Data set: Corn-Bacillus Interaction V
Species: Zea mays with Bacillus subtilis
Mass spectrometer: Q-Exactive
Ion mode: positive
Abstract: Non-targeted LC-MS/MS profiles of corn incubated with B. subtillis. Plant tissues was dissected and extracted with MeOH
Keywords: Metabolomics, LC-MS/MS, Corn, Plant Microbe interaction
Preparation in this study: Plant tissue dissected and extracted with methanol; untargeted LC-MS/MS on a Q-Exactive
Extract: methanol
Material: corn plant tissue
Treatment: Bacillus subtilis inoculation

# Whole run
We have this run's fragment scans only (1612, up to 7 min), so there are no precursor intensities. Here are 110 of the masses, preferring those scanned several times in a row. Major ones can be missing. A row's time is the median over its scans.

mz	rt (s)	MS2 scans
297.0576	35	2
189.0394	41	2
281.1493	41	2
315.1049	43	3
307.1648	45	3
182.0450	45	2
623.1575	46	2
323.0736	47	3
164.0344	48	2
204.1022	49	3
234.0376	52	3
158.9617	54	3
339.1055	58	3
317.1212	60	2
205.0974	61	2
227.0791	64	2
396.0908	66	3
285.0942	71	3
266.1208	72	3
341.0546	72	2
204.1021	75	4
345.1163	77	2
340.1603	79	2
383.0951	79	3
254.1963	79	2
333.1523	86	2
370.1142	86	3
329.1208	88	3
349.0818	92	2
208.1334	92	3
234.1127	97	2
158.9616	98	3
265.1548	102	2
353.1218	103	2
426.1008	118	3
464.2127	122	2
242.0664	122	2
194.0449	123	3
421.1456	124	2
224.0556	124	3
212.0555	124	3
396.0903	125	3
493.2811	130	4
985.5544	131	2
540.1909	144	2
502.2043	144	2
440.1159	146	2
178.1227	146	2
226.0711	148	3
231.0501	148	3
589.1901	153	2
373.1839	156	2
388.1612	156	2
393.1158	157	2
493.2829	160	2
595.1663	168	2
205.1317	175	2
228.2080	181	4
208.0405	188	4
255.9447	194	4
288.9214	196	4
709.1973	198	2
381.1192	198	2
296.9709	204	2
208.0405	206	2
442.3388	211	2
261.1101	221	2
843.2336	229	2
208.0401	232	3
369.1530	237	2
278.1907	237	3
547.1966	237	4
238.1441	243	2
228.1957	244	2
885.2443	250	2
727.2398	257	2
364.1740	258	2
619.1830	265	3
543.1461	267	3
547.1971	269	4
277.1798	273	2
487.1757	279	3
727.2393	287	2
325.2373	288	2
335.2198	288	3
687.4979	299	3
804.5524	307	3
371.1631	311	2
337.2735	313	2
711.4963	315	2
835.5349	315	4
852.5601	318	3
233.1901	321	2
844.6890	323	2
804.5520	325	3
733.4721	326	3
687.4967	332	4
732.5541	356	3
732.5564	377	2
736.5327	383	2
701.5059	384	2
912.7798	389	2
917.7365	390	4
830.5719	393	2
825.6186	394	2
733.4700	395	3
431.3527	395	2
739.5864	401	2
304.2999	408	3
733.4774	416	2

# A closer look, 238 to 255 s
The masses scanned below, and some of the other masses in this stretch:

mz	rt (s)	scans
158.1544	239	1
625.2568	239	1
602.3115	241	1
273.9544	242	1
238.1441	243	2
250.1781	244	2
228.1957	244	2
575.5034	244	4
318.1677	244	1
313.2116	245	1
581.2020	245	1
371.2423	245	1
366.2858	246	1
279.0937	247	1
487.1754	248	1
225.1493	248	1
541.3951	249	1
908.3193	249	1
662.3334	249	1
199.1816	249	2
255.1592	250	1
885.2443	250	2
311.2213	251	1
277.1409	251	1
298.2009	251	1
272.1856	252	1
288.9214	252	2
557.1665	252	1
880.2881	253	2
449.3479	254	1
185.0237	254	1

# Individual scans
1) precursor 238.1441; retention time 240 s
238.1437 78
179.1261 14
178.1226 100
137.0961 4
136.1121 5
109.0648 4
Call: Likely formula C13H19NO3 ([M+H]+, ion C13H20NO3+). Confidence 0.77.
Annotated peaks:
m/z 136.1121 C9H14N+
m/z 178.1226 C11H16NO+ loss of C2H4O2
m/z 238.1437 precursor

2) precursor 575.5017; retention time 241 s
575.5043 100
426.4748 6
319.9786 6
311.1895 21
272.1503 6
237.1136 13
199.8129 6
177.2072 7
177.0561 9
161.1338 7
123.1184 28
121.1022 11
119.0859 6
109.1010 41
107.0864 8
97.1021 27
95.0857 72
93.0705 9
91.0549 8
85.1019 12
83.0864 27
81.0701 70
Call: Likely formula C37H68O5 ([M+H-H2O]+, ion C37H67O4+). Confidence 0.80. Class: Glycerolipids. This scan alone may not settle the call.
Annotated peaks:
m/z 81.0701 C6H9+
m/z 83.0864 C6H11+
m/z 85.1019 C6H13+
m/z 91.0549 C7H7+
m/z 93.0705 C7H9+
m/z 95.0857 C7H11+
m/z 97.1021 C7H13+
m/z 107.0864 C8H11+
m/z 109.1010 C8H13+
m/z 119.0859 C9H11+
m/z 121.1022 C9H13+
m/z 237.1136 C13H17O4+
m/z 575.5043 precursor

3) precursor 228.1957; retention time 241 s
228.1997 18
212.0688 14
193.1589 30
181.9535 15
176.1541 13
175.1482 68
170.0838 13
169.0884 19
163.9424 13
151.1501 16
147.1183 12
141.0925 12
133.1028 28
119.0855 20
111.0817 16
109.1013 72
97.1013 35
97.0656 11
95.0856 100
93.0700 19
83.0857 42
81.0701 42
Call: Composition C13H26NO2+; not identified further. Confidence 1.00. Class: Fatty Acyls.
Annotated peaks:
m/z 81.0701 C6H9+
m/z 83.0857 C6H11+
m/z 93.0700 C7H9+
m/z 95.0856 C7H11+
m/z 97.0656 C6H9O+
m/z 97.1013 C7H13+
m/z 109.1013 C8H13+
m/z 119.0855 C9H11+
m/z 175.1482 C13H19+ loss of 2 H2O + NH3
m/z 193.1589 C13H21O+ loss of H2O + NH3

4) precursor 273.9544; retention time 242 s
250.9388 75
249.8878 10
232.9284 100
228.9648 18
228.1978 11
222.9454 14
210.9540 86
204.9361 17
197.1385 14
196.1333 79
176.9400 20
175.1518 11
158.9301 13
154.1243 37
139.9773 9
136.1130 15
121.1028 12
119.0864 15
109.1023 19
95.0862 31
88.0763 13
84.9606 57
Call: Likely inorganic or metal-containing ion. This scan alone may not settle the call. Confidence 0.75.

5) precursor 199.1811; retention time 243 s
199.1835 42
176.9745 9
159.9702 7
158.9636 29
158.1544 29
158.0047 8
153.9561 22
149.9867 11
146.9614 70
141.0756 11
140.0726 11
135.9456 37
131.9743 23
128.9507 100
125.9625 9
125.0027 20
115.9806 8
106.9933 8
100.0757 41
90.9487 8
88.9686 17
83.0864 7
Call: Composition C11H23N2O+; not identified further. Another ion of the same compound would help confirm this. Much of the strong signal is not assigned to this ion.

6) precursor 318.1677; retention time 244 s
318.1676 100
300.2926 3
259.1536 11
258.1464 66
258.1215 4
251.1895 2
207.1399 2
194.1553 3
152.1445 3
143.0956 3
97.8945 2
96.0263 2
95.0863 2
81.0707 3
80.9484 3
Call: Likely formula C16H25NO4 ([M+Na]+, ion C16H25NNaO4+). Confidence 0.70.
Annotated peaks:
m/z 81.0707 C6H9+
m/z 258.1464 C14H21NNaO2+ loss of C2H4O2
m/z 259.1536 C14H22NNaO2+•
m/z 318.1676 precursor

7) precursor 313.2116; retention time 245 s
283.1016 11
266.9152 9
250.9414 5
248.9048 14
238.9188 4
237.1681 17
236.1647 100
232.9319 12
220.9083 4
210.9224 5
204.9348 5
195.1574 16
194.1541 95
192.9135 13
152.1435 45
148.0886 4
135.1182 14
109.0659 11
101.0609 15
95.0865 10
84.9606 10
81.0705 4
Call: Appears at about the same time as scan 6, and together they fit one molecule, C16H25NO4, as [M+Na]+ there and [M+NH4]+ here. Without that clue: Low-mass fragments fit 152.1435 C10H18N+, 95.0865 C7H11+. Tentative formulas, best first: C16H29N2O4+, score 0.10. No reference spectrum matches.

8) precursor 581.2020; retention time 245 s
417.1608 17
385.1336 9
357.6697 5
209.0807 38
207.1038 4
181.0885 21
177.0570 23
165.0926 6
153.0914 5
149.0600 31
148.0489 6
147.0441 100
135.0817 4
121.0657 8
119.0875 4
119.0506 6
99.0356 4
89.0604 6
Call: Ion formula probably C31H33O11+. Confidence 0.51.
Annotated peaks:
m/z 89.0604 C4H9O2+
m/z 121.0657 C8H9O+
m/z 147.0441 C9H7O2+
m/z 149.0600 C9H9O2+
m/z 153.0914 C9H13O2+
m/z 209.0807 C11H13O4+

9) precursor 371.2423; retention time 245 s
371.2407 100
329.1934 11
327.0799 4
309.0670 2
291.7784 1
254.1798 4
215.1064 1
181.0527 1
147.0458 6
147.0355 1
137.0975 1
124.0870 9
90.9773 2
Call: Ion formula probably C18H36NaO6+. Another ion of the same compound would help confirm this.

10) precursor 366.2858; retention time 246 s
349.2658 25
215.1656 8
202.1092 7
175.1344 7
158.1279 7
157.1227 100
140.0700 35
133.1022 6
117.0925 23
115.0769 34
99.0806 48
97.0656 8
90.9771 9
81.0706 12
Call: Ion formula probably C18H40NO6+. Confidence 0.69.
Annotated peaks:
m/z 81.0706 C6H9+
m/z 97.0656 C6H9O+
m/z 99.0806 C6H11O+
m/z 157.1227 C9H17O2+

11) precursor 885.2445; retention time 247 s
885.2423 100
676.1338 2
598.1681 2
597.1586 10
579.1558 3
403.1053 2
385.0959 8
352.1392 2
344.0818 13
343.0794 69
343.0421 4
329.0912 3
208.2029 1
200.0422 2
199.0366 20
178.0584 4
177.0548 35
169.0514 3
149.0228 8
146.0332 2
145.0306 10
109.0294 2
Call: Tentatively COc1cc(C=CC(=O)OCC2OC(COC(C)=O)(OC3OC(COC(C)=O)C(O)C(OC(C)=O)C3OC(C)=O)C(OC(=O)C=Cc3ccc(O)c(OC)c3)C2O)ccc1O or a related isomer (C40H46O21, [M+Na]+). Confidence 0.53. Class: Carboxylic acids and derivatives.
Annotated peaks:
m/z 149.0228 C8H5O3+
m/z 177.0548 C10H9O3+
m/z 199.0366 C10H8NaO3+
m/z 343.0421 C15H12NaO8+
m/z 885.2423 precursor

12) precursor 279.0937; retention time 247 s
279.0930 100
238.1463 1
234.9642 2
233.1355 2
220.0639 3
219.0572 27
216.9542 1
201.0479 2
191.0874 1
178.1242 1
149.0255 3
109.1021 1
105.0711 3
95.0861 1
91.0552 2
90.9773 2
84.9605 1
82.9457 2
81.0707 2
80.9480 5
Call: Ion formula probably C18H16OP+.

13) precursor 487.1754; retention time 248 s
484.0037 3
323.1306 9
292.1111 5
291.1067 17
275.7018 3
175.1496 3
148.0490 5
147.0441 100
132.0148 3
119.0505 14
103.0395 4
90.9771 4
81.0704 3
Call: Likely formula C29H26O7 ([M+H]+, ion C29H27O7+). This scan alone may not settle the call. Confidence 0.77.
Annotated peaks:
m/z 103.0395 C4H7O3+
m/z 147.0441 C9H7O2+

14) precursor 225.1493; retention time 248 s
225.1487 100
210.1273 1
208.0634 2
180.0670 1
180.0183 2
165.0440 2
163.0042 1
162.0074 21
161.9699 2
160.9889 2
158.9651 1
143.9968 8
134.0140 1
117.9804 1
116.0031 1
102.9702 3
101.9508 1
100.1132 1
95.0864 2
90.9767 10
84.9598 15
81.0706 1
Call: Ion formula probably C13H21O3+. This scan alone may not settle the call.

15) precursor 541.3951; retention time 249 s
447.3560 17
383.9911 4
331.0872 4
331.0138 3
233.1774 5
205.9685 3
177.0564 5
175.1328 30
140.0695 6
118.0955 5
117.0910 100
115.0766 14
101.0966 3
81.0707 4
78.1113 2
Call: [M+H]+ of C27H56O10, probably PPG (9), CC(O)COC(C)COC(C)COC(C)COC(C)COC(C)COC(C)COC(C)COC(C)CO. Confidence 0.73. Class: Organooxygen compounds. This scan alone may not settle the call.
Annotated peaks:
m/z 117.0910 C6H13O2+
m/z 175.1328 C9H19O3+
Structure candidates for C27H56O10 [M+H]+, most likely first:
PPG (9), CC(O)COC(C)COC(C)COC(C)COC(C)COC(C)COC(C)COC(C)COC(C)CO, p=73%
something else, p=27%

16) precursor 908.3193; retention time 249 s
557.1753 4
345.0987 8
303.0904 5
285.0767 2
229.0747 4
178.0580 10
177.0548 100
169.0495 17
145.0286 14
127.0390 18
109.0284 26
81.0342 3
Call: Likely formula C42H50O21 ([M+NH4]+, ion C42H54NO21+). Confidence 0.91. Class: Carboxylic acids and derivatives.
Annotated peaks:
m/z 109.0284 C6H5O2+
m/z 127.0390 C6H7O3+
m/z 145.0286 C9H5O2+
m/z 169.0495 C8H9O4+
m/z 177.0548 C10H9O3+
m/z 345.0987 C18H17O7+

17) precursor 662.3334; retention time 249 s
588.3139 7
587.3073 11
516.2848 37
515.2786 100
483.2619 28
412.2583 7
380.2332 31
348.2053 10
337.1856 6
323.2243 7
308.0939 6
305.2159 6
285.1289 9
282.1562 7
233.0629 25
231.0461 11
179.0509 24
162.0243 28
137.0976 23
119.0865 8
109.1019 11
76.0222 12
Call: Ion formula probably C30H52N3O11S+. Confidence 0.77.
Annotated peaks:
m/z 76.0222 C2H6NS+
m/z 109.1019 C8H13+
m/z 119.0865 C9H11+
m/z 162.0243 C8H6N2S+•
m/z 179.0509 C8H9N3S+•
m/z 231.0461 C4H11N2O9+
m/z 282.1562 C11H24NO7+
m/z 305.2159 C16H33O3S+
m/z 323.2243 C16H35O4S+
m/z 337.1856 C15H29O8+

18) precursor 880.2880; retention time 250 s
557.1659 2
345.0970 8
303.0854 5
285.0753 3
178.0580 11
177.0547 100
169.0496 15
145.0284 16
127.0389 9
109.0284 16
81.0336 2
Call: Elutes with scan 11, and together they fit one molecule, C40H46O21, as [M+Na]+ there and [M+NH4]+ here. Tentatively COc1cc(C=CC(=O)OCC2OC(COC(C)=O)(OC3OC(COC(C)=O)C(O)C(OC(C)=O)C3OC(C)=O)C(OC(=O)C=Cc3ccc(O)c(OC)c3)C2O)ccc1O or a related isomer (C40H46O21, [M+NH4]+). Confidence 0.53. Class: Carboxylic acids and derivatives.
Annotated peaks:
m/z 109.0284 C6H5O2+
m/z 127.0389 C6H7O3+
m/z 145.0284 C9H5O2+
m/z 169.0496 C8H9O4+
m/z 177.0547 C10H9O3+
m/z 303.0854 C16H15O6+
m/z 345.0970 C18H17O7+

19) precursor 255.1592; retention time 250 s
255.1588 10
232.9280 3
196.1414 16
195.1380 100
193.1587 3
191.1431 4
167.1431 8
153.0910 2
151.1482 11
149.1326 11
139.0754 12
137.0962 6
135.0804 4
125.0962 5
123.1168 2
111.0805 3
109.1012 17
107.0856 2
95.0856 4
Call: Likely formula C14H22O4 ([M+H]+, ion C14H23O4+). Confidence 0.90.
Annotated peaks:
m/z 95.0856 C7H11+
m/z 109.1012 C8H13+
m/z 125.0962 C8H13O+
m/z 137.0962 C9H13O+
m/z 139.0754 C8H11O2+
m/z 149.1326 C11H17+
m/z 151.1482 C11H19+
m/z 167.1431 C11H19O+ loss of C3H4O3
m/z 195.1380 C12H19O2+ loss of C2H4O2
m/z 255.1588 precursor

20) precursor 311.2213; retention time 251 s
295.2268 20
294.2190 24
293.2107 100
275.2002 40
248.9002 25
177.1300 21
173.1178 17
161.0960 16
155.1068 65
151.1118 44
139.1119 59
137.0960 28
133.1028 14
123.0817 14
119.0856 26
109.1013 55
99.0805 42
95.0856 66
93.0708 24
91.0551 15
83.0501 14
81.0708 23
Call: Composition C18H31O4+; not identified further. Confidence 1.00.
Annotated peaks:
m/z 81.0708 C6H9+
m/z 83.0501 C5H7O+
m/z 91.0551 C7H7+
m/z 93.0708 C7H9+
m/z 95.0856 C7H11+
m/z 99.0805 C6H11O+
m/z 109.1013 C8H13+
m/z 119.0856 C9H11+
m/z 137.0960 C9H13O+
m/z 139.1119 C9H15O+
m/z 151.1118 C10H15O+
m/z 155.1068 C9H15O2+
m/z 161.0960 C11H13O+
m/z 173.1178 C9H17O3+
m/z 275.2002 C18H27O2+ loss of 2 H2O
m/z 293.2107 C18H29O3+ loss of H2O
m/z 294.2190 C18H30O3+•

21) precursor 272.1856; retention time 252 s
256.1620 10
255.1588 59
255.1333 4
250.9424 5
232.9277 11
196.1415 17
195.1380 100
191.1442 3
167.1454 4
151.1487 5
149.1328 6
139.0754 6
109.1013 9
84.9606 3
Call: Appears at about the same time as scan 19, and together they fit one molecule, C14H22O4, as [M+H]+ there and [M+NH4]+ here. The ion is then C14H26NO4+.
Annotated peaks:
m/z 109.1013 C8H13+
m/z 139.0754 C8H11O2+
m/z 149.1328 C11H17+
m/z 151.1487 C11H19+
m/z 195.1380 C12H19O2+ loss of C2H7NO2
m/z 255.1588 C14H23O4+ loss of NH3
Structure candidates for C14H22O4 [M+NH4]+, most likely first:
CCC1(C(C)C)OC(=O)C(=C(C)OC(C)=O)C1C, p=17%
CC(C)(C)CC(C)(C)C1=CC(=O)OC1CC(=O)O, p=6%
CCC1(CC)OC(=O)C(=C(C)OC(C)=O)C1(C)C, p=5%
something else, p=72%

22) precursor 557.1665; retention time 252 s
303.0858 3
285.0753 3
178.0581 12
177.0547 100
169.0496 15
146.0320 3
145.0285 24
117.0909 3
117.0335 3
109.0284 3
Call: Composition C28H29O12+; not identified further. Confidence 0.91. Class: Cinnamic acids and derivatives.
Annotated peaks:
m/z 145.0285 C9H5O2+
m/z 169.0496 C8H9O4+
m/z 177.0547 C10H9O3+

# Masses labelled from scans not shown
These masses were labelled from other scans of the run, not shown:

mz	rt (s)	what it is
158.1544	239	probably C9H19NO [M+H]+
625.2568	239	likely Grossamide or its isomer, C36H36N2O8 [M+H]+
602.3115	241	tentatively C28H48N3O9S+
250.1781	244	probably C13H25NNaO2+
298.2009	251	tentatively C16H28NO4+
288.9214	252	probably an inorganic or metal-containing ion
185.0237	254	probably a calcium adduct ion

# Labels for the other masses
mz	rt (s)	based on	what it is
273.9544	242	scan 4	probably an inorganic or metal-containing ion
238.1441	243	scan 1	probably C13H19NO3 [M+H]+
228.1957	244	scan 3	C13H26NO2+
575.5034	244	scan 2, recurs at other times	probably C37H68O5 [M+H-H2O]+ (perhaps background, or a peak's tail)
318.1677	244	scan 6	probably C16H25NO4 [M+Na]+
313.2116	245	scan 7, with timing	probably [M+NH4]+ of the molecule that gives 318.1677 (C16H25NO4)
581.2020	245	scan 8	tentatively C31H33O11+
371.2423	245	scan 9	tentatively C18H36NaO6+
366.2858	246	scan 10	tentatively C18H40NO6+
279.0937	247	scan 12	tentatively C18H16OP+
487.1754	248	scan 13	probably C29H26O7 [M+H]+
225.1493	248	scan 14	tentatively C13H21O3+
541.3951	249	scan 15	likely PPG (9), C27H56O10 [M+H]+, usually a lab contaminant
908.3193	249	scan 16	probably C42H50O21 [M+NH4]+
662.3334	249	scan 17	tentatively C30H52N3O11S+
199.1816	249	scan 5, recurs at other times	probably C11H23N2O+ (the spectrum may be mixed) (perhaps background, or a peak's tail)
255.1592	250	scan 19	probably C14H22O4 [M+H]+
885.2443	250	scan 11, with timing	probably [M+Na]+ of the molecule that gives 880.2881 (C40H46O21)
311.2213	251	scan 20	C18H31O4+
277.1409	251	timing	probably [M+Na]+ of the molecule that gives 255.1592 (C14H22O4)
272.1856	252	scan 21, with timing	probably [M+NH4]+ of the molecule that gives 255.1592 (C14H22O4)
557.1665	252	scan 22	C28H29O12+
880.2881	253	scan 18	tentatively COc1cc(C=CC(=O)OCC2OC(COC(C)=O)(OC3OC(COC(C)=O)C(O)C(OC(C)=O)C3OC(C)=O)C(OC(=O)C=Cc3ccc(O)c(OC)c3)C2O)ccc1O or an isomer, C40H46O21 [M+NH4]+
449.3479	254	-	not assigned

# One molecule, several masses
- At 244 s, 2 masses probably come from one molecule, C16H25NO4: 318.1677 [M+Na]+ and 313.2116 [M+NH4]+.
- At 250 s, 3 masses probably come from one molecule, C14H22O4: 255.1592 [M+H]+, 277.1409 [M+Na]+ and 272.1856 [M+NH4]+.
- At 253 s, 2 masses probably come from one molecule, tentatively COc1cc(C=CC(=O)OCC2OC(COC(C)=O)(OC3OC(COC(C)=O)C(O)C(OC(C)=O)C3OC(C)=O)C(OC(=O)C=Cc3ccc(O)c(OC)c3)C2O)ccc1O or an isomer (C40H46O21): 880.2881 [M+NH4]+ and 885.2443 [M+Na]+.